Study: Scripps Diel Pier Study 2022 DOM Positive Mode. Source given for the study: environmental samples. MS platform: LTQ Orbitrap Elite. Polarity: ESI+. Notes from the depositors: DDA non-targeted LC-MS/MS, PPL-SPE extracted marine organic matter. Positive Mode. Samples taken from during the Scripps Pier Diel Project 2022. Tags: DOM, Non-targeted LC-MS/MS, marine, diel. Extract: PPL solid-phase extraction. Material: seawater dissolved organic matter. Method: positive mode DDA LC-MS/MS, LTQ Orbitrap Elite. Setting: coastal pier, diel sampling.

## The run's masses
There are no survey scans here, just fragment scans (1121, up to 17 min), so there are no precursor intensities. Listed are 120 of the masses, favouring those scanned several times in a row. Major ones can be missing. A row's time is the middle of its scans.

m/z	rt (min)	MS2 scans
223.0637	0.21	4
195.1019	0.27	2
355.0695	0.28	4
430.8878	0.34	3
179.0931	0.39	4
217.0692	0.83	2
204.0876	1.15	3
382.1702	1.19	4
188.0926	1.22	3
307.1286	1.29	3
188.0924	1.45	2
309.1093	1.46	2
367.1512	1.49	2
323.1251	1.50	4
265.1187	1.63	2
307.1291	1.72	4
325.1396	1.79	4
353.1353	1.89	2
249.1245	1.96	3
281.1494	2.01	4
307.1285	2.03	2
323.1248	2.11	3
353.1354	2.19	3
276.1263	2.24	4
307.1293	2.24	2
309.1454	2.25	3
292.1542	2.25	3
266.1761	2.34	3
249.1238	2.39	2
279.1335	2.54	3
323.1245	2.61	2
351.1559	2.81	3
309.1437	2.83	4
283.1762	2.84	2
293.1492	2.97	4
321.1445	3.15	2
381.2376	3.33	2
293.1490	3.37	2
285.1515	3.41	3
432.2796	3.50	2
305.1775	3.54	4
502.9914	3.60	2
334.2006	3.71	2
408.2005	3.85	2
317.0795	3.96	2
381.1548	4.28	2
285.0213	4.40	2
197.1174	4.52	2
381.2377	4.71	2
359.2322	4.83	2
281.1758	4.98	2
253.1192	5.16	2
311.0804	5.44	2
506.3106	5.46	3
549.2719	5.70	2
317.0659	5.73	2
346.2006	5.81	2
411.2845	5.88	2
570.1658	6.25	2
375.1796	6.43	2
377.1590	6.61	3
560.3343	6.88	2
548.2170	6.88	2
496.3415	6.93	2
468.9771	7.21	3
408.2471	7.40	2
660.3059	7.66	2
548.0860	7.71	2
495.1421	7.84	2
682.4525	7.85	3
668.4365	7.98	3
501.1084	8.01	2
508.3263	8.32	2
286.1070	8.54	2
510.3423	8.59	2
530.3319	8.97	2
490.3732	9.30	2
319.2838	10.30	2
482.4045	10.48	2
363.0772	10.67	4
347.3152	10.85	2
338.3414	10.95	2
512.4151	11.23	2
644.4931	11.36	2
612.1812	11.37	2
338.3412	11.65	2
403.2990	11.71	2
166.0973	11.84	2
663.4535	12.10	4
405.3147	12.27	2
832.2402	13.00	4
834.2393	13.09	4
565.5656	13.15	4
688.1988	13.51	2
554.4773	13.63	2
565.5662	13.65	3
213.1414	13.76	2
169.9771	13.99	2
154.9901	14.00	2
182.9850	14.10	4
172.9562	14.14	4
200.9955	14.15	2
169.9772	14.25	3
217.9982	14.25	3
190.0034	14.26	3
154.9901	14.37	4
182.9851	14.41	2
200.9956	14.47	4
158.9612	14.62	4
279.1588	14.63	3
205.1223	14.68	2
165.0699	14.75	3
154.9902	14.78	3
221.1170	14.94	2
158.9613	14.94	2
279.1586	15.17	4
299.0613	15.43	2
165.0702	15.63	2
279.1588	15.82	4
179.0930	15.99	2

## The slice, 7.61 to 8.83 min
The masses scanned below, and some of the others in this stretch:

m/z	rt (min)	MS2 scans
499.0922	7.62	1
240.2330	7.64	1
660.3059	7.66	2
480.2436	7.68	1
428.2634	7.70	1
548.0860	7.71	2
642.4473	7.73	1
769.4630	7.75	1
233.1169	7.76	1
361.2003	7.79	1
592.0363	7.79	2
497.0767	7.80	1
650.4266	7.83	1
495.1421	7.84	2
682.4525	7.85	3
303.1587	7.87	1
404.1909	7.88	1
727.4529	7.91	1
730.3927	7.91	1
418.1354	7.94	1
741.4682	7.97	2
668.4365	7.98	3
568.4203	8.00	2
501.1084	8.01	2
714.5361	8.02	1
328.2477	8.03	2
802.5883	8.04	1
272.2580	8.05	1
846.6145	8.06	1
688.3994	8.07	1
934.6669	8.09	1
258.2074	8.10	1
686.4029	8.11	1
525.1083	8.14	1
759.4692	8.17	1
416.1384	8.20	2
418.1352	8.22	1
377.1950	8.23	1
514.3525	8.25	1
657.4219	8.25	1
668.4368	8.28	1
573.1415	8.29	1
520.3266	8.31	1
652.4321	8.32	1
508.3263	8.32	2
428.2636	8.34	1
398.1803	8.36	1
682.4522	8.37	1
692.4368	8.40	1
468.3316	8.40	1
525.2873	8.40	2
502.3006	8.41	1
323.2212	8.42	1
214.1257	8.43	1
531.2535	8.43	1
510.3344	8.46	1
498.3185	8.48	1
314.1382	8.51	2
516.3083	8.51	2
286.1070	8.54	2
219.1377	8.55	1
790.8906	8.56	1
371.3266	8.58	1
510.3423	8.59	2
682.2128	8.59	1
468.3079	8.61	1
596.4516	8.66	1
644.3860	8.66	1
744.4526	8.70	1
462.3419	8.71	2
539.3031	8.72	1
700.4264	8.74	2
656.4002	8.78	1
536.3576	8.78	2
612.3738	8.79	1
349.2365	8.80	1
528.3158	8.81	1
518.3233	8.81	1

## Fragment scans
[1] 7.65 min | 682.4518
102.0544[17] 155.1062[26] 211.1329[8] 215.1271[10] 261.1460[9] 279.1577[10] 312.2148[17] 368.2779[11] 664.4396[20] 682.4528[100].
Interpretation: Ion formula probably C37H64NO10+. This scan alone may not settle the call. Estimated probability 0.81.
Peaks: 102.0544 = C4H8NO2+; 155.1062 = C9H15O2+; 211.1329 = C12H19O3+; 215.1271 = C11H19O4+; 279.1577 = C16H23O4+; 312.2148 = C17H30NO4+; 368.2779 = C21H38NO4+; 664.4396 = C37H62NO9+ (loss of H2O); 682.4528 = C37H64NO10+ (precursor)

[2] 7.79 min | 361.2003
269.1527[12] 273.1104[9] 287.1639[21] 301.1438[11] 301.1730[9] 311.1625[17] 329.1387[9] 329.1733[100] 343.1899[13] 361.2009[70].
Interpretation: Composition C21H29O5+; not identified further. Estimated probability 0.99.
Peaks: 269.1527 = C18H21O2+ (loss of C3H8O3); 273.1104 = C16H17O4+ (loss of C5H12O); 287.1639 = C18H23O3+ (loss of C3H6O2); 311.1625 = C20H23O3+; 329.1733 = C20H25O4+ (loss of CH4O); 343.1899 = C21H27O4+ (loss of H2O); 361.2009 = C21H29O5+ (precursor)

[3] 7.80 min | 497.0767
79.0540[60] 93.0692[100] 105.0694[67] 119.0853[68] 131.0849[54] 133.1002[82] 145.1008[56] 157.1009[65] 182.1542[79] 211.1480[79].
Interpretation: By mass alone: 157.1009 C12H13+, 145.1008 C11H13+, 133.1002 C10H13+, 131.0849 C10H11+, 119.0853 C9H11+, 105.0694 C8H9+, 93.0692 C7H9+, 79.0540 C6H7+.

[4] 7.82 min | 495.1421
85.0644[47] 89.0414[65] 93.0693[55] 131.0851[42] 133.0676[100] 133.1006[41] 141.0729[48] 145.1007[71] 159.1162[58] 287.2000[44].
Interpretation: By mass alone: 159.1162 C12H15+, 145.1007 C11H13+, 133.1006 C10H13+, 131.0851 C10H11+, 93.0693 C7H9+, 85.0644 C5H9O+. Tentative formulas, best first: C22H27N2O9S+, score 0.22.

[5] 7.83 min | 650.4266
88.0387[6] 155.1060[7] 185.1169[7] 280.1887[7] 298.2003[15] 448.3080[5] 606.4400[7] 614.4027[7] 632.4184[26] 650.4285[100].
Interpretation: Mass differences fit 2 H2O to 614.4027. By mass alone: 155.1060 C9H15O2+, 88.0387 C3H6NO2+.

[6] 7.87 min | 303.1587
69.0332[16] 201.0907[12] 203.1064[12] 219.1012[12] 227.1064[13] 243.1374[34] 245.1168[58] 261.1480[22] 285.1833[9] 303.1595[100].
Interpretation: Composition C18H23O4+; not identified further. Estimated probability 1.00.
Peaks: 69.0332 = C4H5O+; 201.0907 = C13H13O2+ (loss of C5H10O2); 203.1064 = C13H15O2+ (loss of C5H8O2); 219.1012 = C13H15O3+ (loss of C5H8O); 227.1064 = C15H15O2+ (loss of C3H8O2); 243.1374 = C16H19O2+ (loss of C2H4O2); 245.1168 = C15H17O3+ (loss of C3H6O); 261.1480 = C16H21O3+ (loss of C2H2O); 303.1595 = C18H23O4+ (precursor)

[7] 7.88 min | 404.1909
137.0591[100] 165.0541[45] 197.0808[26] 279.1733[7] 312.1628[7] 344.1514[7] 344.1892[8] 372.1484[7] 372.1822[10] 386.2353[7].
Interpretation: By mass alone: 137.0591 C8H9O2+.

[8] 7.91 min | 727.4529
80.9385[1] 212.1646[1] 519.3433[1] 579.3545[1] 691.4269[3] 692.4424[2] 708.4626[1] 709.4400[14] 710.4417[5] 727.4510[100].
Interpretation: Ion C41H63N2O9+, likely [M+H]+ of C41H62N2O9; structure open. This scan alone may not settle the call. Estimated probability 0.71.
Peaks: 519.3433 = C34H47O4+; 579.3545 = C38H47N2O3+; 691.4269 = C41H59N2O7+ (loss of 2 H2O); 709.4400 = C41H61N2O8+ (loss of H2O); 727.4510 = C41H63N2O9+ (precursor)

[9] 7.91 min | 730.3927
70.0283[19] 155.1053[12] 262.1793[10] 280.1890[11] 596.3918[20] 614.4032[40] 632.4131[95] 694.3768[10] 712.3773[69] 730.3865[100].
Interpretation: Mass differences fit H3PO4 to 632.4131. By mass alone: 70.0283 C3H4NO+.

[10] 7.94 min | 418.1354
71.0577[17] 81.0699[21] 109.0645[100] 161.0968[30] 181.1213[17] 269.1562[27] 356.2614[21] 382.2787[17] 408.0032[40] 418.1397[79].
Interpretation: By mass alone: 109.0645 C7H9O+, 81.0699 C6H9+.

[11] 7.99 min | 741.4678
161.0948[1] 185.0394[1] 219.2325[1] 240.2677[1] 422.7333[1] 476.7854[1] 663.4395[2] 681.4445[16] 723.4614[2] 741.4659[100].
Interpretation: Mass differences fit C2H4O2 to 681.4445.

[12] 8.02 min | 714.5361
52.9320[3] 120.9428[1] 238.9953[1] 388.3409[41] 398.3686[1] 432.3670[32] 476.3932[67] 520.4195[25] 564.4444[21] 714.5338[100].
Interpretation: Ion formula probably C36H76NO12+. Estimated probability 0.61.
Ranked candidates for C36H75NO12 [M+H]+: CCCCCCCCCCCCN(CCOCCOCCOCCOCCOCCO)CCOCCOCCOCCOCCOCCO (in silico): 16%; not listed: 84%
Peaks: 388.3409 = C22H46NO4+; 432.3670 = C24H50NO5+; 476.3932 = C26H54NO6+; 520.4195 = C28H58NO7+ (loss of C8H18O5); 564.4444 = C30H62NO8+ (loss of C6H14O4); 714.5338 = C36H76NO12+ (precursor)

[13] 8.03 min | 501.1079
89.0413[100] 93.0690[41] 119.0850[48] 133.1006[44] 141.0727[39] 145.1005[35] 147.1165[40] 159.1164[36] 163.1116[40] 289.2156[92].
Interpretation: By mass alone: 159.1164 C12H15+, 147.1165 C11H15+, 145.1005 C11H13+, 133.1006 C10H13+, 119.0850 C9H11+, 93.0690 C7H9+.

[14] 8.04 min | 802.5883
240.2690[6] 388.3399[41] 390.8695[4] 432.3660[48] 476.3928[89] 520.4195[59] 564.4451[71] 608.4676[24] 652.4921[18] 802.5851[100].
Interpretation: Ion formula probably C40H84NO14+. Estimated probability 0.58.
Peaks: 388.3399 = C22H46NO4+; 432.3660 = C24H50NO5+; 476.3928 = C26H54NO6+; 520.4195 = C28H58NO7+; 564.4451 = C30H62NO8+; 802.5851 = C40H84NO14+ (precursor)

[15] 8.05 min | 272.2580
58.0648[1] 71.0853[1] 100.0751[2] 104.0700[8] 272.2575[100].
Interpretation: Ion C16H34NO2+, likely [M+H]+ of C16H33NO2; structure open. Estimated probability 0.83. Likely class: Carboxylic acids and derivatives.
Ranked candidates: 2-(Dodecyldimethylammonio)acetate, CCCCCCCCCCCC[N+](C)(C)CC(=O)[O-] as [M+H]+: 41%; dodecyl 2-(dimethylamino)acetate, CCCCCCCCCCCCOC(=O)CN(C)C as [M+H]+: 4%; Dodecyl methacrylate, C=C(C)C(=O)OCCCCCCCCCCCC as [M+NH4]+: 4%; not listed: 51%
Peaks: 58.0648 = C3H8N+; 71.0853 = C5H11+; 100.0751 = C5H10NO+ (loss of C11H24O); 104.0700 = C4H10NO2+ (loss of C12H24); 272.2575 = C16H34NO2+ (precursor)

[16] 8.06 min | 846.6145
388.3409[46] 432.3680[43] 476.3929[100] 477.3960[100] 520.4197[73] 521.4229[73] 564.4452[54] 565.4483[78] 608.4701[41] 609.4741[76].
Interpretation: Unassigned.

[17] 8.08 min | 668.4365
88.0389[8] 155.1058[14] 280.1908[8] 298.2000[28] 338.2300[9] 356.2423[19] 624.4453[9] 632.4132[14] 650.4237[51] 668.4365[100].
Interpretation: Ion formula probably C36H62NO10+. This scan alone may not settle the call. Estimated probability 0.87.
Peaks: 88.0389 = C3H6NO2+; 155.1058 = C9H15O2+; 298.2000 = C16H28NO4+; 338.2300 = C19H32NO4+; 356.2423 = C19H34NO5+; 624.4453 = C35H62NO8+ (loss of CO2); 632.4132 = C36H58NO8+ (loss of 2 H2O); 650.4237 = C36H60NO9+ (loss of H2O); 668.4365 = C36H62NO10+ (precursor)

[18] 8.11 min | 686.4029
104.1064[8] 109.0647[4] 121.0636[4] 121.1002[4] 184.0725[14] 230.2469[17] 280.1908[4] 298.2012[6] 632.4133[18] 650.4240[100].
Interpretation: Mass differences fit HCl to 650.4240. By mass alone: 104.1064 C5H14NO+.

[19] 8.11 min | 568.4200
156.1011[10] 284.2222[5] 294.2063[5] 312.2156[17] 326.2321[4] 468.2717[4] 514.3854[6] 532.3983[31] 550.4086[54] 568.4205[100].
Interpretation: Ion formula probably C32H58NO7+. Estimated probability 0.75.
Peaks: 156.1011 = C8H14NO2+; 312.2156 = C17H30NO4+; 326.2321 = C18H32NO4+; 514.3854 = C32H52NO4+ (loss of 3 H2O); 532.3983 = C32H54NO5+ (loss of 2 H2O); 550.4086 = C32H56NO6+ (loss of H2O); 568.4205 = C32H58NO7+ (precursor)

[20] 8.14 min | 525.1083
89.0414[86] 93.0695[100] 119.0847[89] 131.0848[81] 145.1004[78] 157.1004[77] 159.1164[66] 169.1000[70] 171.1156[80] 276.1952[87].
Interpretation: By mass alone: 171.1156 C13H15+, 169.1000 C13H13+, 159.1164 C12H15+, 157.1004 C12H13+, 145.1004 C11H13+, 131.0848 C10H11+, 119.0847 C9H11+, 93.0695 C7H9+.

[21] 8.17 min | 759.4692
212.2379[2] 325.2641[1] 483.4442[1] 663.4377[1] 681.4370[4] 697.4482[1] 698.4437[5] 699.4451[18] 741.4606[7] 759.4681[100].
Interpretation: Ion formula probably C42H65N2O10+. The selected precursor is its M+2 isotope peak. Estimated probability 0.76.

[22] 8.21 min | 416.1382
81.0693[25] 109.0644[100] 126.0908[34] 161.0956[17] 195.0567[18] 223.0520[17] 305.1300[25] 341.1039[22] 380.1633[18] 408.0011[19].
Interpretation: Ion formula probably C20H28Cl2NO4+. Estimated probability 0.65.
Peaks: 81.0693 = C6H9+; 109.0644 = C7H9O+; 126.0908 = C7H12NO+; 161.0956 = C11H13O+; 195.0567 = C11H12ClO+; 305.1300 = C18H22ClO2+ (loss of C2H6ClNO2)

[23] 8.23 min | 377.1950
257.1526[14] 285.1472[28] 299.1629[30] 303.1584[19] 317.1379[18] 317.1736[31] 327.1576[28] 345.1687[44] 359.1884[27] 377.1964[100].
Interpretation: Ion C21H29O6+, likely [M+H]+ of C21H28O6; structure open. Estimated probability 0.85.
Peaks: 257.1526 = C17H21O2+ (loss of C4H8O4); 285.1472 = C18H21O3+ (loss of C3H8O3); 299.1629 = C19H23O3+ (loss of C2H6O3); 303.1584 = C18H23O4+ (loss of C3H6O2); 317.1379 = C18H21O5+ (loss of C3H8O); 317.1736 = C19H25O4+ (loss of C2H4O2); 327.1576 = C20H23O4+; 345.1687 = C20H25O5+ (loss of CH4O); 377.1964 = C21H29O6+ (precursor)

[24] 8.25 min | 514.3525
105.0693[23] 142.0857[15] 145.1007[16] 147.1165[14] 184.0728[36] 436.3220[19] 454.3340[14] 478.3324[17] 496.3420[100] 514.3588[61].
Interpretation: By mass alone: 147.1165 C11H15+, 145.1007 C11H13+, 142.0857 C7H12NO2+, 105.0693 C8H9+. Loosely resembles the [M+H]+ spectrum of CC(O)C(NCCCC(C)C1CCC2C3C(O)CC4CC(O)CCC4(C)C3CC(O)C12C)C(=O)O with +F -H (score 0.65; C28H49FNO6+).

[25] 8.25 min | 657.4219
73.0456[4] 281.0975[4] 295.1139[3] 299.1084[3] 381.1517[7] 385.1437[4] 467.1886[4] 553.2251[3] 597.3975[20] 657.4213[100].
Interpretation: Mass differences fit C2H4O2 to 597.3975.

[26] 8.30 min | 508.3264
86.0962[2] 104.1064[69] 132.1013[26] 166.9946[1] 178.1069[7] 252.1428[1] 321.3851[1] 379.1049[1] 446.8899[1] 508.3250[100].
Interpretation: Likely CCC=CCC=CCC=CCC=CCC=CCC(=O)OCC(O)COC(OCC[N+](C)(C)C)C(=O)[O-] or a close isomer (C28H45NO7, [M+H]+). Estimated probability 0.71.
Peaks: 104.1064 = C5H14NO+; 132.1013 = C6H14NO2+; 178.1069 = C7H16NO4+; 508.3250 = C28H46NO7+ (precursor)

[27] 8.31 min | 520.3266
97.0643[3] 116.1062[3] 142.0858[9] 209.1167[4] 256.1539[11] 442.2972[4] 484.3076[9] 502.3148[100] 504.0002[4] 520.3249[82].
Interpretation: Ion formula probably C29H46NO7+. Estimated probability 0.85.
Peaks: 142.0858 = C7H12NO2+; 256.1539 = C13H22NO4+; 502.3148 = C29H44NO6+ (loss of H2O); 520.3249 = C29H46NO7+ (precursor)

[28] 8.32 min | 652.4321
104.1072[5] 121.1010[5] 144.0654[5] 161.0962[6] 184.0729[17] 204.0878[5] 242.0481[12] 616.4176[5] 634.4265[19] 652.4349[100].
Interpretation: ether phosphatidylcholine; PC O-28:6; C36H62NO7P; [M+H]+.
Peaks: 104.1072 = C5H14NO+; 121.1010 = C9H13+; 144.0654 = C6H10NO3+; 161.0962 = C11H13O+; 184.0729 = C5H15NO4P+; 652.4349 = C36H63NO7P+ (precursor)

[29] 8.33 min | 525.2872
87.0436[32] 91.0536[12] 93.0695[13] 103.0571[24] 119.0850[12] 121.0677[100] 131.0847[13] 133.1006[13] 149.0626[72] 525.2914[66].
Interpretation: Tentative formulas, best first: C28H45O7S+, score 0.84. Top candidate: [M+H]+ of C28H44O7S. Assuming C28H45O7S+: fragment formulas: 149.0626 C6H13O2S+, 133.1006 C10H13+, 131.0847 C10H11+, 121.0677 C5H13OS+, 119.0850 C9H11+, 103.0571 C5H11S+, 93.0695 C7H9+, 91.0536 C7H7+, 87.0436 C4H7O2+.

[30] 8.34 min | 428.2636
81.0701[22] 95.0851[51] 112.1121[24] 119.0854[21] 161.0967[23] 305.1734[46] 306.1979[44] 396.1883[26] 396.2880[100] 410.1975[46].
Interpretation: By mass alone: 119.0854 C9H11+, 112.1121 C7H14N+, 95.0851 C7H11+, 81.0701 C6H9+.

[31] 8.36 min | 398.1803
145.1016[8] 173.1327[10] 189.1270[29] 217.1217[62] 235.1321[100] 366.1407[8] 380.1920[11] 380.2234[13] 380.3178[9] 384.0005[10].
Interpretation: Not annotated.

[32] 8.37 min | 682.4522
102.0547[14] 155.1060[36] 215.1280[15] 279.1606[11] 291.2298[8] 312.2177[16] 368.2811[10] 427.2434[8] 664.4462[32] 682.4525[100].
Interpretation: By mass alone: 155.1060 C9H15O2+, 102.0547 C4H8NO2+.

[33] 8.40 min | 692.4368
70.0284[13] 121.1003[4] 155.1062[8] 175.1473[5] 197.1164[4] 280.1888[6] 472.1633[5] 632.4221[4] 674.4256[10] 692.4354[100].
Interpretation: Mass differences fit H2O to 674.4256. Tentative formulas, best first: C38H62NO10+, score 0.82. Top candidate: [M+H]+ of C38H61NO10. Assuming C38H62NO10+: peaks explained: 674.4256 C38H60NO9+, 280.1888 C16H26NO3+, 197.1164 C11H17O3+, 175.1473 C13H19+, 155.1062 C9H15O2+, 121.1003 C9H13+, 70.0284 C3H4NO+.

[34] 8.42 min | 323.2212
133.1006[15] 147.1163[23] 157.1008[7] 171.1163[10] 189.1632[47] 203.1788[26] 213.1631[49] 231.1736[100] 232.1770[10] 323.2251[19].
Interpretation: Composition C19H31O4+; not identified further. Estimated probability 1.00.
Peaks: 133.1006 = C10H13+ (loss of C9H18O4); 147.1163 = C11H15+ (loss of C8H16O4); 157.1008 = C12H13+; 171.1163 = C13H15+; 189.1632 = C14H21+ (loss of C5H10O4); 203.1788 = C15H23+ (loss of C4H8O4); 213.1631 = C16H21+; 231.1736 = C16H23O+ (loss of C3H8O3)

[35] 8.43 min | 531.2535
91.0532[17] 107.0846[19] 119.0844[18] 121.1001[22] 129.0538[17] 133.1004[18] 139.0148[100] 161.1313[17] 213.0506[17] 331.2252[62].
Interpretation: By mass alone: 161.1313 C12H17+, 133.1004 C10H13+, 129.0538 C6H9O3+, 121.1001 C9H13+, 119.0844 C9H11+, 107.0846 C8H11+.

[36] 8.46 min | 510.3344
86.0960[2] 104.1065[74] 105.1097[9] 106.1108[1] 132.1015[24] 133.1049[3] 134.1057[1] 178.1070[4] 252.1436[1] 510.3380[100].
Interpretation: By mass alone: 132.1015 C6H14NO2+, 104.1065 C5H14NO+. Commonly read as 104.1065 (choline), though other structures fit.

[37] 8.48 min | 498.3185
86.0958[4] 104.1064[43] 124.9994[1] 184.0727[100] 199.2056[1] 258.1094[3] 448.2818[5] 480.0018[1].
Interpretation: A weak lead: LPC 15:0;O, C23H48NO8P, [M+H]+. Estimated probability 0.88.
Peaks: 104.1064 = C5H14NO+; 184.0727 = C5H15NO4P+; 448.2818 = C22H43NO6P+

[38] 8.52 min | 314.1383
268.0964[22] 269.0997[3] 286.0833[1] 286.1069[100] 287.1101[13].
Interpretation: Likely Coumarin 314, CCOC(=O)c1cc2cc3c4c(c2oc1=O)CCCN4CCC3 (C18H19NO4, [M+H]+). Estimated probability 0.86. Likely class: Coumarins and derivatives.
Ranked candidates for C18H19NO4 [M+H]+: Coumarin 314, CCOC(=O)c1cc2cc3c4c(c2oc1=O)CCCN4CCC3: 86%; not listed: 14%
Peaks: 268.0964 = C16H14NO3+ (loss of C2H6O); 286.1069 = C16H16NO4+ (loss of C2H4)

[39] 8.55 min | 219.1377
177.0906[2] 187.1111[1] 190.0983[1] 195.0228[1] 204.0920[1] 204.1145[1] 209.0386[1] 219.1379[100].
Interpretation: Composition C14H19O2+; not identified further. Estimated probability 1.00.
Peaks: 177.0906 = C11H13O2+ (loss of C3H6); 187.1111 = C13H15O+ (loss of CH4O); 190.0983 = C12H14O2+•; 204.1145 = C13H16O2+•; 219.1379 = C14H19O2+ (precursor)

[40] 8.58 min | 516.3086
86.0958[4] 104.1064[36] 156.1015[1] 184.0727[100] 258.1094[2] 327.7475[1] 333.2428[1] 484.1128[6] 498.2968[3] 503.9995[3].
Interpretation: Level 3: LPC 18:4 | C26H46NO7P | [M+H]+. Double-bond position and branching are not determined.
Peaks: 86.0958 = C5H12N+; 104.1064 = C5H14NO+; 184.0727 = C5H15NO4P+

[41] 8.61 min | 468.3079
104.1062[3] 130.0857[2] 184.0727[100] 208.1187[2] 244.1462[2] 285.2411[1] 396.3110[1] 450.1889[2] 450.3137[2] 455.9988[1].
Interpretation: lysophosphatidylcholine; LPC 14:0; C22H46NO7P; [M+H]+.
Peaks: 184.0727 = C5H15NO4P+

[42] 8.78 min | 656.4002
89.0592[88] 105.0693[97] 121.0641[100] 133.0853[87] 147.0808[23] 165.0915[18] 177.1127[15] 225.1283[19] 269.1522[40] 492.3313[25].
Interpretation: Composition C34H58NO11+; not identified further. Estimated probability 0.98.
Peaks: 89.0592 = C4H9O2+; 105.0693 = C8H9+; 121.0641 = C8H9O+; 133.0853 = C6H13O3+; 269.1522 = C18H21O2+; 492.3313 = C28H46NO6+ (loss of C6H12O5)

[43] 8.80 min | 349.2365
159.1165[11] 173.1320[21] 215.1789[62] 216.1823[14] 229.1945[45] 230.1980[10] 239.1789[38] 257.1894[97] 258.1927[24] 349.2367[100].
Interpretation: Composition C21H33O4+; not identified further. Estimated probability 1.00.
Peaks: 159.1165 = C12H15+ (loss of C9H18O4); 173.1320 = C13H17+ (loss of C8H16O4); 215.1789 = C16H23+ (loss of C5H10O4); 229.1945 = C17H25+ (loss of C4H8O4); 239.1789 = C18H23+; 257.1894 = C18H25O+ (loss of C3H8O3); 349.2367 = C21H33O4+ (precursor)

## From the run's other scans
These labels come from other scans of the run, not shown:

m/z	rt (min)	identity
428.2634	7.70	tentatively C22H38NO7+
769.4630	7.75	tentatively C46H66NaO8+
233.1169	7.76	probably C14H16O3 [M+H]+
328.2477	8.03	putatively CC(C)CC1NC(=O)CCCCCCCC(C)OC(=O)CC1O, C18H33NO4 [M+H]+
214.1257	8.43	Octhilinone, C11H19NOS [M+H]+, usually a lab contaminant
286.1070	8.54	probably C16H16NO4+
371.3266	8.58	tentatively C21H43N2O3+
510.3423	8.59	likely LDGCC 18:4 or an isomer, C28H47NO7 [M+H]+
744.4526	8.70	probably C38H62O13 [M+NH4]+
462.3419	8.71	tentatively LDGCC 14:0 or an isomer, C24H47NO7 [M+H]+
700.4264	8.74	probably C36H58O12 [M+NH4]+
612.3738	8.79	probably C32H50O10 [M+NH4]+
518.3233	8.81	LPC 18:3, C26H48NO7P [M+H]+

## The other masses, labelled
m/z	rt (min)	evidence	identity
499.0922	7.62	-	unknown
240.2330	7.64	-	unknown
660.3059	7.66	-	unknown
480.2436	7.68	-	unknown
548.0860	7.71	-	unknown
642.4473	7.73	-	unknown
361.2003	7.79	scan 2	C21H29O5+
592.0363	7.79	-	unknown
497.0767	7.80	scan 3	unknown
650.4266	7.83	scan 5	unknown
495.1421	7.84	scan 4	unknown
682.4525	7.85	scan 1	tentatively C37H64NO10+
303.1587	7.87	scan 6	C18H23O4+
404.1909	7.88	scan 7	unknown
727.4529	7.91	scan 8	probably C41H62N2O9 [M+H]+
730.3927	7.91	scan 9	unknown
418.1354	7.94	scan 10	unknown
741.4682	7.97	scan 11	unknown
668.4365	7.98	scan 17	tentatively C36H62NO10+
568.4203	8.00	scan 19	tentatively C32H58NO7+
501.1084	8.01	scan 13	unknown
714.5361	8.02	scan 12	tentatively C36H76NO12+
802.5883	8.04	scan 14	tentatively C40H84NO14+
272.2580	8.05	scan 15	probably C16H33NO2 [M+H]+
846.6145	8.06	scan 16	unknown
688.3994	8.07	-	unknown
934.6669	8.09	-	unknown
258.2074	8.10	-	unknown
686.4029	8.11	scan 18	unknown
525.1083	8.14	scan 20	unknown
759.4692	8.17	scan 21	perhaps an isotope peak of C42H65N2O10+
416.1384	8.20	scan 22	tentatively C20H28Cl2NO4+
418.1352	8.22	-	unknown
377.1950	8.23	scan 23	probably C21H28O6 [M+H]+
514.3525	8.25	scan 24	unknown
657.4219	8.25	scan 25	unknown
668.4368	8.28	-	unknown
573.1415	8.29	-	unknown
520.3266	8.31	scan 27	tentatively C29H46NO7+
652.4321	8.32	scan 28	PC O-28:6, C36H62NO7P [M+H]+
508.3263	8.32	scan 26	likely CCC=CCC=CCC=CCC=CCC=CCC(=O)OCC(O)COC(OCC[N+](C)(C)C)C(=O)[O-] or an isomer, C28H45NO7 [M+H]+
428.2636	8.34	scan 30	unknown
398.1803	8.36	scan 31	unknown
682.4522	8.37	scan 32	unknown
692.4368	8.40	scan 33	unknown
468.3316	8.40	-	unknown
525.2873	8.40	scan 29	unknown
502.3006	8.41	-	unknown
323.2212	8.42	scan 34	C19H31O4+
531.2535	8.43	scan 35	unknown
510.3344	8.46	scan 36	unknown
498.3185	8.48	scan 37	tentatively LPC 15:0;O, C23H48NO8P [M+H]+
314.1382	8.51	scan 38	likely Coumarin 314, C18H19NO4 [M+H]+, usually a lab contaminant
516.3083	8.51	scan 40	LPC 18:4, C26H46NO7P [M+H]+
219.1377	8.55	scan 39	C14H19O2+
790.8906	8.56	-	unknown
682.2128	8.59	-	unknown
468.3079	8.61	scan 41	LPC 14:0, C22H46NO7P [M+H]+
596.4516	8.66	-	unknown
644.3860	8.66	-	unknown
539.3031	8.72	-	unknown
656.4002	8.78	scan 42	C34H58NO11+
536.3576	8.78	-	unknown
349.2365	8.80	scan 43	C21H33O4+
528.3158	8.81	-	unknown